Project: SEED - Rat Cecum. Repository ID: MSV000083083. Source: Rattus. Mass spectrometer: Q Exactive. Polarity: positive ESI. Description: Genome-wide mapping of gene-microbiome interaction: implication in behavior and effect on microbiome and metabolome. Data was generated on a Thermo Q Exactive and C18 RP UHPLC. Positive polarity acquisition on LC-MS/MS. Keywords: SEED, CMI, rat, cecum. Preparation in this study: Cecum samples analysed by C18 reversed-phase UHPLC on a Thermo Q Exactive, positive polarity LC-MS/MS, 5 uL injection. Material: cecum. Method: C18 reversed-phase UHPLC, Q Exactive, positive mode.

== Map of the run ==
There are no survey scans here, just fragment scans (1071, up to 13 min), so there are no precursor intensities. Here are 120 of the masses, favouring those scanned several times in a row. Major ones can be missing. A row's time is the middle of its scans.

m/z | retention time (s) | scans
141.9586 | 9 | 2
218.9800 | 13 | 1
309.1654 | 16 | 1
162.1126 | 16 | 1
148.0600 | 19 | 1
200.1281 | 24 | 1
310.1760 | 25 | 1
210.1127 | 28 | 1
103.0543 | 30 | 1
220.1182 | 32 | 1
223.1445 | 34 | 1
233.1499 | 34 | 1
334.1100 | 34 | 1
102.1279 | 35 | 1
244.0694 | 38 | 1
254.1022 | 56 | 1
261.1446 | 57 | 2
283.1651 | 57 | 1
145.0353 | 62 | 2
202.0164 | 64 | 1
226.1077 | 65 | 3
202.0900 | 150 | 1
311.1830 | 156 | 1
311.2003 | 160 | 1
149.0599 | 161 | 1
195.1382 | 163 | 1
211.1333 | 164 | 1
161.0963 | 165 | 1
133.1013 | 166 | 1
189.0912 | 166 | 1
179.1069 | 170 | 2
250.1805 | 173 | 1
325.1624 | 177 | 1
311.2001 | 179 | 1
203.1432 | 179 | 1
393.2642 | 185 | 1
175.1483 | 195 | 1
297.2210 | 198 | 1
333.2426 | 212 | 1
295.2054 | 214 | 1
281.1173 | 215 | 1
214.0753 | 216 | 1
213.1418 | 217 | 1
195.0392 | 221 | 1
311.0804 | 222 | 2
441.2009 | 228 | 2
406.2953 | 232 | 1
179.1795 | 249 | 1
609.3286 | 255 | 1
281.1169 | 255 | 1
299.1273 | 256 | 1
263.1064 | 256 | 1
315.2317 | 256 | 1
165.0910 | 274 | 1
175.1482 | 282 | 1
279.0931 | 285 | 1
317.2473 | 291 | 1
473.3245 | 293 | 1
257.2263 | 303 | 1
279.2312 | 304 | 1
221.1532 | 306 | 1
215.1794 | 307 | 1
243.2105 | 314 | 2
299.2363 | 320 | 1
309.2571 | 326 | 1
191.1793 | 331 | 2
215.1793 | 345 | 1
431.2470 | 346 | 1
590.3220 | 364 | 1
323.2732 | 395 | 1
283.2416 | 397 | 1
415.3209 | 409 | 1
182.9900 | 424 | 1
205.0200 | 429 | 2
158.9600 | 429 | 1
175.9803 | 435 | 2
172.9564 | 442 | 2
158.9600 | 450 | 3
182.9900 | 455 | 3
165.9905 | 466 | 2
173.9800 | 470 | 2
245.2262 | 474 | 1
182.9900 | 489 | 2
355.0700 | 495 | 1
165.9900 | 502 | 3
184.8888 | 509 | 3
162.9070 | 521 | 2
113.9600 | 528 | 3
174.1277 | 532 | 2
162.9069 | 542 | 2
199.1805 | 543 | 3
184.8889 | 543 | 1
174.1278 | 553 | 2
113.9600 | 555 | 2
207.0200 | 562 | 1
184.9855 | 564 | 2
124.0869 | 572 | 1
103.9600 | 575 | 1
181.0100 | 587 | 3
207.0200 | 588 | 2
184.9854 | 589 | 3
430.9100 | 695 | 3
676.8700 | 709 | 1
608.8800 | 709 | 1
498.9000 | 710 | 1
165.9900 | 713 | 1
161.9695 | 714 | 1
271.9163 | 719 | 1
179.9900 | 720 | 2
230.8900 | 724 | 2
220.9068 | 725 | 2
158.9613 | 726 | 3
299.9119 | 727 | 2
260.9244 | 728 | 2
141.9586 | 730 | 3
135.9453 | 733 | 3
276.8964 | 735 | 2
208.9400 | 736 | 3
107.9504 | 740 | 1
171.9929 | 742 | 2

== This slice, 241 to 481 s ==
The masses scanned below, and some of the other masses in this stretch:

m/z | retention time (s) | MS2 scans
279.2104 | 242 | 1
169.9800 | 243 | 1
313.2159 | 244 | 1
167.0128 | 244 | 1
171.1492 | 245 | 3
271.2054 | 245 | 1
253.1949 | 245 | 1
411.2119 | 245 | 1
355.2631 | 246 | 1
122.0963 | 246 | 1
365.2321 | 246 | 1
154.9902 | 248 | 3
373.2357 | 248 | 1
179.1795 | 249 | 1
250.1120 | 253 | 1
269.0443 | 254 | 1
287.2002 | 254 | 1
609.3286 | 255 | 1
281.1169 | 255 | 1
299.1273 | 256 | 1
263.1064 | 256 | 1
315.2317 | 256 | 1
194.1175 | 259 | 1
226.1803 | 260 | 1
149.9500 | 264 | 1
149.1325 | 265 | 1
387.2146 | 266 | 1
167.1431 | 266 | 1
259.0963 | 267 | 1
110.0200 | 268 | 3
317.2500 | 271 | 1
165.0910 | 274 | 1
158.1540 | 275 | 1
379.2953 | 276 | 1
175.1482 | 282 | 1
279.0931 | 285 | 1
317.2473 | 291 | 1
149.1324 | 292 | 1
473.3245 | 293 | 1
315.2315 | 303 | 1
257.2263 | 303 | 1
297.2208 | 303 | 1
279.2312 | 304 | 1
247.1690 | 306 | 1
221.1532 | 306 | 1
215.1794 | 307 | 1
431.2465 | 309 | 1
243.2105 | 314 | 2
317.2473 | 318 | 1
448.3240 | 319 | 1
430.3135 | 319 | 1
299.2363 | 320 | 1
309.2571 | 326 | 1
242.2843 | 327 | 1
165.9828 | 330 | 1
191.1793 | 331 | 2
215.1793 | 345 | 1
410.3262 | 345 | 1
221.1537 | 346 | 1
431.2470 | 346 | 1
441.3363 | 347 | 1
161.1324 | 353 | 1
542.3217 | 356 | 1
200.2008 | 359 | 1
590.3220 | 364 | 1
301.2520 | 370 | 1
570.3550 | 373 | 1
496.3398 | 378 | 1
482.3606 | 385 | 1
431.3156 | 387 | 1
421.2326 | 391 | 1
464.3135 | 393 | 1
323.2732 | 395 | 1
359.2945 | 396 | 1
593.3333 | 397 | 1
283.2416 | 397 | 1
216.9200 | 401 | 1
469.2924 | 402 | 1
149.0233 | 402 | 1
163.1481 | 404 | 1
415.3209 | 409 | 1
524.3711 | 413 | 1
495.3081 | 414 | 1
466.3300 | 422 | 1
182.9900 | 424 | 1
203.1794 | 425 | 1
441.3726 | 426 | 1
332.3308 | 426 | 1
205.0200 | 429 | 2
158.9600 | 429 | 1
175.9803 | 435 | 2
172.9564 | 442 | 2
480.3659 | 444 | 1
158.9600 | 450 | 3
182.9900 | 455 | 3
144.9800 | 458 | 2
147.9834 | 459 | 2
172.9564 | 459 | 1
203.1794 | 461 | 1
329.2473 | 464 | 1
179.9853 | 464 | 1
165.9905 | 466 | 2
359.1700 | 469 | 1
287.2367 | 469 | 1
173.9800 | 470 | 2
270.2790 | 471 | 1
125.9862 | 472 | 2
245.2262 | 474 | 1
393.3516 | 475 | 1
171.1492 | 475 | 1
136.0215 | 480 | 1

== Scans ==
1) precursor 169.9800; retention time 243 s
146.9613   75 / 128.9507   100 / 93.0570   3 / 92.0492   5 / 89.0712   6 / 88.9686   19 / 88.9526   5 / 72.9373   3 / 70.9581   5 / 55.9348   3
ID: Reads as inorganic or metal-containing ion. (p = 0.80)

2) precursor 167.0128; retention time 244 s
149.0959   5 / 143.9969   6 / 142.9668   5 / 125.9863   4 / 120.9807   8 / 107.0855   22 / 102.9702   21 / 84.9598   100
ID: Reads as inorganic or metal-containing ion. (p = 0.80)

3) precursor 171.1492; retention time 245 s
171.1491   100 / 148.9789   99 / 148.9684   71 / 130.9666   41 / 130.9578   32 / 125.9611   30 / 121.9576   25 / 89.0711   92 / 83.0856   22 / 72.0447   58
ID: Likely formula C9H18N2O ([M+H]+, ion C9H19N2O+).

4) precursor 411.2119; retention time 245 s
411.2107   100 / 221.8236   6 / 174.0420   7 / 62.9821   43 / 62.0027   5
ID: Tentative composition C24H31N2O2S+. A better scan would help confirm this.

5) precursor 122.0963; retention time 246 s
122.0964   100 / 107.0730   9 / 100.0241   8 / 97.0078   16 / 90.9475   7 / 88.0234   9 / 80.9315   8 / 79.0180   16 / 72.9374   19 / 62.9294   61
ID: Ion formula C8H12N+; adduct and structure open. A better scan would help confirm this.

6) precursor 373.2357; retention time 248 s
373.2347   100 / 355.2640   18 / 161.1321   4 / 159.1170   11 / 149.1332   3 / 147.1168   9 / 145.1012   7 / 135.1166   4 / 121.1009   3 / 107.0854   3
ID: Tentative composition C21H34NaO4+. (p = 0.50).
Peak assignments:
373.2347: precursor
161.1321: C12H17+
159.1170: C12H15+
149.1332: C11H17+
147.1168: C11H15+
145.1012: C11H13+
135.1166: C10H15+
121.1009: C9H13+
107.0854: C8H11+
Ranked candidates for C21H34O4 [M+Na]+:
Tetrahydrocorticosterone, CC12CC(O)C3C(CCC4CC(O)CCC43C)C1CCC2C(=O)CO (0.38)
not listed (0.62)

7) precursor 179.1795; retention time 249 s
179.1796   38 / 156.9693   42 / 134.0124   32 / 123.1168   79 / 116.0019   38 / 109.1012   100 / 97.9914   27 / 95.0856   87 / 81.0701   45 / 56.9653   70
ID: Mass differences fit C4H8 to 123.1168. Candidate ion formulas, none certain: C13H23+ 0.59. Assuming C13H23+: fragment formulas: 123.1168 C9H15+, 109.1012 C8H13+, 95.0856 C7H11+, 81.0701 C6H9+. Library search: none.

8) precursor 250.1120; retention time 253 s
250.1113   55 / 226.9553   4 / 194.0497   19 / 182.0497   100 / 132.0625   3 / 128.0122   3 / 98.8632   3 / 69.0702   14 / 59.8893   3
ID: Tentatively N-(3-methylbut-2-enyl)-2-methylsulfanyl-7H-purin-6-amine, CSc1nc(NCC=C(C)C)c2[nH]cnc2n1 (C11H15N5S, [M+H]+). (p = 0.61).
Peak assignments:
250.1113: precursor
194.0497: C7H8N5S+
182.0497: C6H8N5S+
69.0702: C5H9+
Ranked candidates for C11H15N5S [M+H]+:
N-(3-methylbut-2-enyl)-2-methylsulfanyl-7H-purin-6-amine, CSc1nc(NCC=C(C)C)c2[nH]cnc2n1 (0.61)
not listed (0.39)

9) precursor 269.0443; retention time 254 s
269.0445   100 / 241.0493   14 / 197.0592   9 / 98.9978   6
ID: Ion formula C15H9O5+; adduct and structure open. (p = 0.94).
Peak assignments:
269.0445: precursor
241.0493: C14H9O4+
197.0592: C13H9O2+
Ranked candidates for C15H8O5 [M+H]+:
9-oxofluorene-3,6-dicarboxylic acid, O=C(O)c1ccc2c(c1)-c1cc(C(=O)O)ccc1C2=O (0.11)
3,8-dihydroxy-[1]benzofuro[3,2-c]chromen-6-one, O=c1oc2cc(O)ccc2c2oc3ccc(O)cc3c12 (0.04)
4-formyloxy-9-oxofluorene-2-carboxylic acid, O=COc1cc(C(=O)O)cc2c1-c1ccccc1C2=O (0.04)
not listed (0.81)

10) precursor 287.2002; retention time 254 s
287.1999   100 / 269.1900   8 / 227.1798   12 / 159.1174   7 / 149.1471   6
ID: Likely formula C19H26O2 ([M+H]+, ion C19H27O2+). (p = 0.77).
Peak assignments:
287.1999: precursor
269.1900: C19H25O+
227.1798: C17H23+
159.1174: C12H15+
Ranked candidates for C19H26O2 [M+H]+:
1 androstenedione, CC12CCC3C(CCC4CC(=O)C=CC43C)C1CCC2=O (0.32)
CCCCC1=C2C3=C(C)C(=O)CC3CC2(O)C2CCCC12 (0.05)
Cc1ccc2c(c1)CCC1C(C)(CC(=O)O)CCCC21C (0.05)
not listed (0.58)

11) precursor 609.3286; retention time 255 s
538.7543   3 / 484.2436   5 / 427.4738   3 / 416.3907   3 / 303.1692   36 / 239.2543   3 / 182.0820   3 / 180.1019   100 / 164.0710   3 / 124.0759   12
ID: Likely formula C33H44N4O7 ([M+H]+, ion C33H45N4O7+). (p = 0.92).
Peak assignments:
484.2436: C26H34N3O6+
303.1692: C17H23N2O3+
180.1019: C10H14NO2+
124.0759: C7H10NO+

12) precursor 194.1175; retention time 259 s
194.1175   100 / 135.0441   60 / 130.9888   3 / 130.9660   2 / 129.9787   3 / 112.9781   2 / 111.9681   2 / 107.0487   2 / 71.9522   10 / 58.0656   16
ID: Likely formula C11H16NO2 ([M]+, ion C11H16NO2+). (p = 0.81).
Peak assignments:
194.1175: precursor
135.0441: C8H7O2+
58.0656: C3H8N+
Ranked candidates for C11H16NO2 [M]+:
(4-carboxyphenyl)methyl-trimethylazanium, C[N+](C)(C)Cc1ccc(C(=O)O)cc1 (0.48)
(3-carboxyphenyl)methyl-trimethylazanium, C[N+](C)(C)Cc1cccc(C(=O)O)c1 (0.03)
not listed (0.49)

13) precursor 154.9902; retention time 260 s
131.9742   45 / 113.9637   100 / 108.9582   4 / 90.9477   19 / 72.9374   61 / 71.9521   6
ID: Reads as inorganic or metal-containing ion. (p = 0.80)

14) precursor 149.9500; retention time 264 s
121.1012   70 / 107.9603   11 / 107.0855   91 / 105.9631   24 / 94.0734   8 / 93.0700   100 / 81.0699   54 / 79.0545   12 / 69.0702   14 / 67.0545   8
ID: Reads as inorganic or metal-containing ion. A better scan would help confirm this. (p = 0.78)

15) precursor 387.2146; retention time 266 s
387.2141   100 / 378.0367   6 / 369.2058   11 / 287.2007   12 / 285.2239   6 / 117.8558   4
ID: Ion formula C21H32NaO5+; adduct and structure open. A better scan would help confirm this.

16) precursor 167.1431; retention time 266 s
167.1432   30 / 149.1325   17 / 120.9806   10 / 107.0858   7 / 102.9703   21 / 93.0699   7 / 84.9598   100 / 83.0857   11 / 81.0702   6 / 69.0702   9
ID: Ion formula C11H19O+; adduct and structure open. Some main peaks are unassigned, so the spectrum may be mixed.

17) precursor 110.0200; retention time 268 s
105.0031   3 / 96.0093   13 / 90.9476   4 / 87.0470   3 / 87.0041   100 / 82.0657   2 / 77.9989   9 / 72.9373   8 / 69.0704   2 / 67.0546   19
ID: Reads as inorganic or metal-containing ion. A better scan would help confirm this. (p = 0.90)

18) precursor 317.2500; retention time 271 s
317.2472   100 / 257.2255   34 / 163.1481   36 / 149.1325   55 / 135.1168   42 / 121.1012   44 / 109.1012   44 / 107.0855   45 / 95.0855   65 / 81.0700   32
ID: Small ions: 109.1012 C8H13+, 107.0855 C8H11+, 95.0855 C7H11+, 81.0700 C6H9+. Candidate ion formulas, none certain: C18H37O2S+ 0.10. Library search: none.

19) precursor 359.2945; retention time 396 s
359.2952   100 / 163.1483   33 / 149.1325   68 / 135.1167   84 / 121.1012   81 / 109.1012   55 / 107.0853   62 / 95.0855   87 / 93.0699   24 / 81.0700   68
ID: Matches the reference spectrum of Lithocholic acid. Formula C24H40O3, ion [M+H-H2O]+, structure C1CC2CC(O)CCC2(C)C2CCC3(C)C(C(C)CCC(=O)O)CCC3C12.
Peak assignments:
359.2952: precursor
163.1483: C12H19+
149.1325: C11H17+
135.1167: C10H15+
121.1012: C9H13+
109.1012: C8H13+
107.0853: C8H11+
95.0855: C7H11+
93.0699: C7H9+
81.0700: C6H9+

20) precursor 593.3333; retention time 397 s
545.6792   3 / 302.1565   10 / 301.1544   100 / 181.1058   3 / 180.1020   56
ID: Likely formula C33H44N4O6 ([M+H]+, ion C33H45N4O6+). (p = 0.99).
Peak assignments:
301.1544: C17H21N2O3+
180.1020: C10H14NO2+

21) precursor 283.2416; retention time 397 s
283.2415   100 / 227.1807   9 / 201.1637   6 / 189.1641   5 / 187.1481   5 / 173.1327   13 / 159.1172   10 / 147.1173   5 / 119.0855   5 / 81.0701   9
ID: Ion formula C21H31+; adduct and structure open. (p = 0.95).
Peak assignments:
283.2415: precursor
201.1637: C15H21+
189.1641: C14H21+
187.1481: C14H19+
173.1327: C13H17+
159.1172: C12H15+
147.1173: C11H15+
119.0855: C9H11+
81.0701: C6H9+
Ranked candidates for C21H34O2 [M+H-2H2O]+:
C=CC1CCC2C3C(O)CC4CC(O)CCC4(C)C3CCC12C (0.16)
C=CC1CCC2C3CCC4CC(O)CCC4(C)C3CC(O)C12C (0.09)
not listed (0.75)

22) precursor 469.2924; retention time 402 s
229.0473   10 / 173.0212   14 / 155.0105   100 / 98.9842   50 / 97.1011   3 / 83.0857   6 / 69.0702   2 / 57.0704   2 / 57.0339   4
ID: [M+H]+ of LPG O-16:1, C22H45O8P. (p = 0.93).
Peak assignments:
229.0473: C6H14O7P+
173.0212: C3H10O6P+
155.0105: C3H8O5P+
98.9842: H4O4P+
83.0857: C6H11+

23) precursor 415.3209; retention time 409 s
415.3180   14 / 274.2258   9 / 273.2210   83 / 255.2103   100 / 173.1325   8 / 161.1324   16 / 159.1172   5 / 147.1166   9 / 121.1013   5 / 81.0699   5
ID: Ion formula C27H43O3+; adduct and structure open. (p = 1.00).
Peak assignments:
415.3180: precursor
273.2210: C19H29O+
255.2103: C19H27+
173.1325: C13H17+
161.1324: C12H17+
159.1172: C12H15+
147.1166: C11H15+
121.1013: C9H13+
81.0699: C6H9+

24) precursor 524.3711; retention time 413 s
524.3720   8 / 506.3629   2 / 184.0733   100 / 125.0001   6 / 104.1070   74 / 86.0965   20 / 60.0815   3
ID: LPC 18:0, C26H54NO7P, [M+H]+; lysophosphatidylcholine by its class-specific fragments.
Peak assignments:
524.3720: precursor
184.0733: C5H15NO4P+
125.0001: C2H6O4P+
104.1070: C5H14NO+
86.0965: C5H12N+

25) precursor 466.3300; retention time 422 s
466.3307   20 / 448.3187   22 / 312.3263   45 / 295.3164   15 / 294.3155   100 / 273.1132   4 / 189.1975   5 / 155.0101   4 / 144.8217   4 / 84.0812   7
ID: Likely formula C23H48NO6P ([M+H]+, ion C23H49NO6P+). (p = 0.96).
Peak assignments:
466.3307: precursor
448.3187: C23H47NO5P+
312.3263: C20H42NO+
294.3155: C20H40N+
155.0101: C3H8O5P+
84.0812: C5H10N+
Ranked candidates for C23H48NO6P [M+H]+:
CCCCCCCCC=CCCCCCCCCNCCOP(=O)(O)OCC(O)CO (in silico) (0.09)
not listed (0.91)

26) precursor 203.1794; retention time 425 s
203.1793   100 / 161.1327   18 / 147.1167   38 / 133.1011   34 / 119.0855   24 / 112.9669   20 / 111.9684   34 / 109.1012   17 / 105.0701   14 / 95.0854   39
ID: Ion formula C15H23+; adduct and structure open. (p = 1.00).
Peak assignments:
203.1793: precursor
161.1327: C12H17+
147.1167: C11H15+
133.1011: C10H13+
119.0855: C9H11+
109.1012: C8H13+
105.0701: C8H9+
95.0854: C7H11+

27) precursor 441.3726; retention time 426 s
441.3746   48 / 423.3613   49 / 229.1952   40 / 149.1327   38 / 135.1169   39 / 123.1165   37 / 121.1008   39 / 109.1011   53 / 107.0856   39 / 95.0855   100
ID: Likely formula C30H48O2 ([M+H]+, ion C30H49O2+). (p = 0.82).
Peak assignments:
441.3746: precursor
423.3613: C30H47O+
229.1952: C17H25+
149.1327: C11H17+
135.1169: C10H15+
123.1165: C9H15+
121.1008: C9H13+
109.1011: C8H13+
107.0856: C8H11+
95.0855: C7H11+
Ranked candidates:
Soyaspongenol C, CC1(C)C=CC2(C)CCC3(C)C(=CCC4C5(C)CCC(O)C(C)(CO)C5CCC43C)C2C1 as [M+H]+ (0.29)
soyasapogenol B, CC1(C)CC(O)C2(C)CCC3(C)C(=CCC4C5(C)CCC(O)C(C)(CO)C5CCC43C)C2C1 as [M+H-H2O]+ (0.08)
CC1C(=O)CCC2C1(C)CCC1C2(C)CCC2(C)C3CC(C)(CO)CCC3(CO)CCC12C as [M+H-H2O]+ (0.03)
not listed (0.60)

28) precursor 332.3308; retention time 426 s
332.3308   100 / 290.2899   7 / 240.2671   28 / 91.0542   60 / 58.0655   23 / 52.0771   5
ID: Benzyl-dimethyl-tetradecylammonium, CCCCCCCCCCCCCC[N+](C)(C)Cc1ccccc1 or a close isomer (C23H42N, [M]+). (p = 0.96).
Peak assignments:
332.3308: precursor
91.0542: C7H7+
58.0655: C3H8N+

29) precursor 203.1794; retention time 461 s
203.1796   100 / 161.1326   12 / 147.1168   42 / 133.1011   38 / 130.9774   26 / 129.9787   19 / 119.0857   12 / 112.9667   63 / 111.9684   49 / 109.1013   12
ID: Ion formula C15H23+; adduct and structure open. A better scan would help confirm this.

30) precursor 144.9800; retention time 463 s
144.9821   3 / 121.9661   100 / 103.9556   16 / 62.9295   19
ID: Reads as inorganic or metal-containing ion. A better scan would help confirm this. (p = 0.78)

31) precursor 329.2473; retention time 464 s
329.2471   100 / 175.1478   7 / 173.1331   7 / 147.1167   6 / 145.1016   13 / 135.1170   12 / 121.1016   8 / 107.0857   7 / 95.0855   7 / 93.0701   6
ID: Ion formula C22H33O2+; adduct and structure open. (p = 1.00).
Peak assignments:
329.2471: precursor
175.1478: C13H19+
173.1331: C13H17+
147.1167: C11H15+
145.1016: C11H13+
135.1170: C10H15+
121.1016: C9H13+
107.0857: C8H11+
95.0855: C7H11+
93.0701: C7H9+

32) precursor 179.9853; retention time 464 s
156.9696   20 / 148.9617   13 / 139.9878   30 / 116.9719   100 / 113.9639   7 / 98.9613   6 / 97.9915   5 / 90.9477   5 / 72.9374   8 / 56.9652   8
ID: Likely iron adduct ion: FeC5H6N3O+. (p = 0.97)

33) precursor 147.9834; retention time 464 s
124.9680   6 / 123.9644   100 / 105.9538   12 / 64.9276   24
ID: Reads as inorganic or metal-containing ion. (p = 0.80)

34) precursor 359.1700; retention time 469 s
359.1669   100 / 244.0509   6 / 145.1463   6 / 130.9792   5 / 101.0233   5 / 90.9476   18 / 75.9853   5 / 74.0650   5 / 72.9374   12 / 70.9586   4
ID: Likely iron adduct ion: FeC17H35O2S+. A better scan would help confirm this. (p = 0.75)

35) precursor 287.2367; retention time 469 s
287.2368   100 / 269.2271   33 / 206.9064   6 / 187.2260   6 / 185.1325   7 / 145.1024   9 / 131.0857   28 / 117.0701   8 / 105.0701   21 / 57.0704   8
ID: Ion formula C20H31O+; adduct and structure open. (p = 1.00).
Peak assignments:
287.2368: precursor
269.2271: C20H29+
185.1325: C14H17+
131.0857: C10H11+
117.0701: C9H9+
105.0701: C8H9+
57.0704: C4H9+

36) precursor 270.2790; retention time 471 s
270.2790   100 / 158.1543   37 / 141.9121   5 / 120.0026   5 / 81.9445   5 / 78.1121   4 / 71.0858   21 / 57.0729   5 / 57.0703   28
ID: Likely formula C17H35NO ([M+H]+, ion C17H36NO+). (p = 0.96).
Peak assignments:
270.2790: precursor
158.1543: C9H20NO+
71.0858: C5H11+
57.0703: C4H9+
Ranked candidates for C17H35NO [M+H]+:
N,N-bis(2-ethylhexyl)formamide, CCCCC(CC)CN(C=O)CC(CC)CCCC (0.28)
N,N-dioctylformamide, CCCCCCCCN(C=O)CCCCCCCC (0.06)
N-octylnonanamide, CCCCCCCCNC(=O)CCCCCCCC (0.04)
not listed (0.62)

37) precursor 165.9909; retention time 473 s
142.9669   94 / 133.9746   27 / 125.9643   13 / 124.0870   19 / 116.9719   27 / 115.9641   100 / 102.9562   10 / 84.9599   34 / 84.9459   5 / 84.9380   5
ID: Reads as inorganic or metal-containing ion. (p = 0.80)

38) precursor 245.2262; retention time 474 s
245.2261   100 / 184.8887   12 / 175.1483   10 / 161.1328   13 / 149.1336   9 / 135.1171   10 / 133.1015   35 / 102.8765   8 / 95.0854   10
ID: Ion formula C18H29+; adduct and structure open. (p = 0.93).
Peak assignments:
245.2261: precursor
175.1483: C13H19+
161.1328: C12H17+
135.1171: C10H15+
133.1015: C10H13+
95.0854: C7H11+

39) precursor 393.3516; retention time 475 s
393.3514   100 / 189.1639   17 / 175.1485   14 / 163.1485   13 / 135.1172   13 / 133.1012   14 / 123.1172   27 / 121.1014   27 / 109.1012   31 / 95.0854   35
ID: Ion formula C29H45+; adduct and structure open. (p = 0.99).
Peak assignments:
393.3514: precursor
189.1639: C14H21+
175.1485: C13H19+
163.1485: C12H19+
135.1172: C10H15+
133.1012: C10H13+
123.1172: C9H15+
121.1014: C9H13+
109.1012: C8H13+
95.0854: C7H11+

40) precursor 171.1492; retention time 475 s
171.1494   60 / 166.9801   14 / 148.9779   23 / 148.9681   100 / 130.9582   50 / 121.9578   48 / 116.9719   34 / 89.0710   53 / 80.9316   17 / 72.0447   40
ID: Likely formula C9H18N2O ([M+H]+, ion C9H19N2O+). Some main peaks are unassigned, so the spectrum may be mixed.

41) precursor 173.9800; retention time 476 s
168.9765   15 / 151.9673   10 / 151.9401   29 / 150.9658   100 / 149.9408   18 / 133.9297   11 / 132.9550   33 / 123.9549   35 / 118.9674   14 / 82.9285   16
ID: Reads as inorganic or metal-containing ion. (p = 0.80)

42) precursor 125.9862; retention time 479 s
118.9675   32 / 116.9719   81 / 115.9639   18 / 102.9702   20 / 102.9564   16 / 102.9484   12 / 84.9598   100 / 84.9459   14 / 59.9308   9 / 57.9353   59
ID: Reads as inorganic or metal-containing ion. (p = 0.80)

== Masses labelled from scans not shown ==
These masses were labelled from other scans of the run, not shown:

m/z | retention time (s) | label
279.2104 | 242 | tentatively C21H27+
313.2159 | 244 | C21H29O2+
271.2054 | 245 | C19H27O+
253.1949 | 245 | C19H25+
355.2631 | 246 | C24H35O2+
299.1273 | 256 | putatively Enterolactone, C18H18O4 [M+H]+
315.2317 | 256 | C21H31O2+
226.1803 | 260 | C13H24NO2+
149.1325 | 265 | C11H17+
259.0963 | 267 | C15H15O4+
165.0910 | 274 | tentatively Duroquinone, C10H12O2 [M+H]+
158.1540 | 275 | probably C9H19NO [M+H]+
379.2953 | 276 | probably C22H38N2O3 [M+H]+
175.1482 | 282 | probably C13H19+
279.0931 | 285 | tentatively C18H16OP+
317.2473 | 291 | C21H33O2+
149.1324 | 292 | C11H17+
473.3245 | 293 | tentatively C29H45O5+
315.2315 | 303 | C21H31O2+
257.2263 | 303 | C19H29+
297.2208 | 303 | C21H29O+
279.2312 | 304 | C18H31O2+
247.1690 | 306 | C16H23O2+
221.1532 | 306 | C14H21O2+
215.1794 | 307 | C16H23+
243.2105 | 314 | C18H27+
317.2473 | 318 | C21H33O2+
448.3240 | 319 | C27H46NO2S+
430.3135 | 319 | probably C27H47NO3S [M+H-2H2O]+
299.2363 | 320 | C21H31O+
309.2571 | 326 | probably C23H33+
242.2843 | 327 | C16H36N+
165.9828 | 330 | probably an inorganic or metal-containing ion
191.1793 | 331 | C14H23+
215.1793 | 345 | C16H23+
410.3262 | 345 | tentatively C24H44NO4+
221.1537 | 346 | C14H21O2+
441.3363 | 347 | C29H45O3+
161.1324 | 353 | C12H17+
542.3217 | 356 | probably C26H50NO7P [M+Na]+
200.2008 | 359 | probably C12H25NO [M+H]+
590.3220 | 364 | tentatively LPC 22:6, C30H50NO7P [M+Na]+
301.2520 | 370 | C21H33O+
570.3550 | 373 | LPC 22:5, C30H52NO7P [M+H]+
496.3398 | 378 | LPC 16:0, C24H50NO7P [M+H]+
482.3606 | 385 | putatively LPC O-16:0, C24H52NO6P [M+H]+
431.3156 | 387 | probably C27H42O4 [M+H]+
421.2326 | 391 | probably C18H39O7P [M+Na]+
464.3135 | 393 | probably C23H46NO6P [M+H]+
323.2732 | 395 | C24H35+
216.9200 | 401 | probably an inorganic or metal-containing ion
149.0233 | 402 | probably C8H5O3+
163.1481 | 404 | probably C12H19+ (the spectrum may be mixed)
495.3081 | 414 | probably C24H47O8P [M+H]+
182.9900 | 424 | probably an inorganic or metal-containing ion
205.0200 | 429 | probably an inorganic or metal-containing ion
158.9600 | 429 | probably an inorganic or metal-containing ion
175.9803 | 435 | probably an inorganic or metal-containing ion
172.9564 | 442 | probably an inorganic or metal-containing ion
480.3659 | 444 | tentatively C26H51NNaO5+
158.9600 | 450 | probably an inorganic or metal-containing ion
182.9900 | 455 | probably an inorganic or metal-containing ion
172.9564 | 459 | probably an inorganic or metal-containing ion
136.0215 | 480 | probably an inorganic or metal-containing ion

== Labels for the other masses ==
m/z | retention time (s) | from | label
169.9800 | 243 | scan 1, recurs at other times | probably an inorganic or metal-containing ion (perhaps background, or a peak's tail)
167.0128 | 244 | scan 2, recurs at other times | probably an inorganic or metal-containing ion (perhaps background, or a peak's tail)
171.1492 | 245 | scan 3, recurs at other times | probably C9H18N2O [M+H]+ (perhaps background, or a peak's tail)
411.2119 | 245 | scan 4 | tentatively C24H31N2O2S+
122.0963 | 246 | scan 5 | probably C8H12N+
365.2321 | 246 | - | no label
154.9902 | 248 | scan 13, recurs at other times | probably an inorganic or metal-containing ion (perhaps background, or a peak's tail)
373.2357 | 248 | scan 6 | tentatively C21H34NaO4+
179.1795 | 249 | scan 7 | no label
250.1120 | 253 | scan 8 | tentatively N-(3-methylbut-2-enyl)-2-methylsulfanyl-7H-purin-6-amine, C11H15N5S [M+H]+
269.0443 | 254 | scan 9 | C15H9O5+
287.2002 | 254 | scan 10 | probably C19H26O2 [M+H]+
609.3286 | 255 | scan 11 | probably C33H44N4O7 [M+H]+
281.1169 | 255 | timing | probably [M+H-H2O]+ of the molecule that gives 299.1273 (putatively Enterolactone)
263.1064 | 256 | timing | probably [M+H-2H2O]+ of the molecule that gives 299.1273 (putatively Enterolactone)
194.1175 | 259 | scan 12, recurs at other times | probably C11H16NO2 [M]+ (perhaps background, or a peak's tail)
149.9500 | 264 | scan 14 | probably an inorganic or metal-containing ion
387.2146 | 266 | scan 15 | probably C21H32NaO5+
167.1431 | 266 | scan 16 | probably C11H19O+ (the spectrum may be mixed)
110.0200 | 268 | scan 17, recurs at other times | probably an inorganic or metal-containing ion (perhaps background, or a peak's tail)
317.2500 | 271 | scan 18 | no label
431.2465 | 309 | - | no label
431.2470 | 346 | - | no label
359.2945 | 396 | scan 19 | putatively Lithocholic acid, C24H40O3 [M+H-H2O]+
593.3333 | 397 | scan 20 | probably C33H44N4O6 [M+H]+
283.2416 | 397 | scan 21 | C21H31+
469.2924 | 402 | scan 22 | LPG O-16:1, C22H45O8P [M+H]+
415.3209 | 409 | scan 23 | C27H43O3+
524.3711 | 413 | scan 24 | LPC 18:0, C26H54NO7P [M+H]+
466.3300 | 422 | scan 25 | probably C23H48NO6P [M+H]+
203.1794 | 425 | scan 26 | C15H23+
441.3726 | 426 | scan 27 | probably C30H48O2 [M+H]+
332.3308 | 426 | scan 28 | Benzyl-dimethyl-tetradecylammonium or an isomer, C23H42N [M]+, usually a lab contaminant
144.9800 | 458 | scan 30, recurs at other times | probably an inorganic or metal-containing ion (perhaps background, or a peak's tail)
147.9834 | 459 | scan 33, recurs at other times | probably an inorganic or metal-containing ion (perhaps background, or a peak's tail)
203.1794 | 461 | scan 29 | probably C15H23+
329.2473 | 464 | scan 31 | C22H33O2+
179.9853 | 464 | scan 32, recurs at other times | probably an iron adduct ion (perhaps background, or a peak's tail)
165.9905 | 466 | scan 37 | probably an inorganic or metal-containing ion
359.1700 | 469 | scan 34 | probably an iron adduct ion
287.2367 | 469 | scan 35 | C20H31O+
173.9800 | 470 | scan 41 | probably an inorganic or metal-containing ion
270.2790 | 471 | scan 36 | probably C17H35NO [M+H]+
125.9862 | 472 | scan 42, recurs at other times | probably an inorganic or metal-containing ion (perhaps background, or a peak's tail)
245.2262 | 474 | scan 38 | C18H29+
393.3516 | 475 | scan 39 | C29H45+
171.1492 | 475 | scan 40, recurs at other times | probably C9H18N2O [M+H]+ (the spectrum may be mixed) (perhaps background, or a peak's tail)

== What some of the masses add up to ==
- At 256 s, 3 masses probably come from one molecule, putatively Enterolactone (C18H18O4): 299.1273 [M+H]+, 281.1169 [M+H-H2O]+ and 263.1064 [M+H-2H2O]+.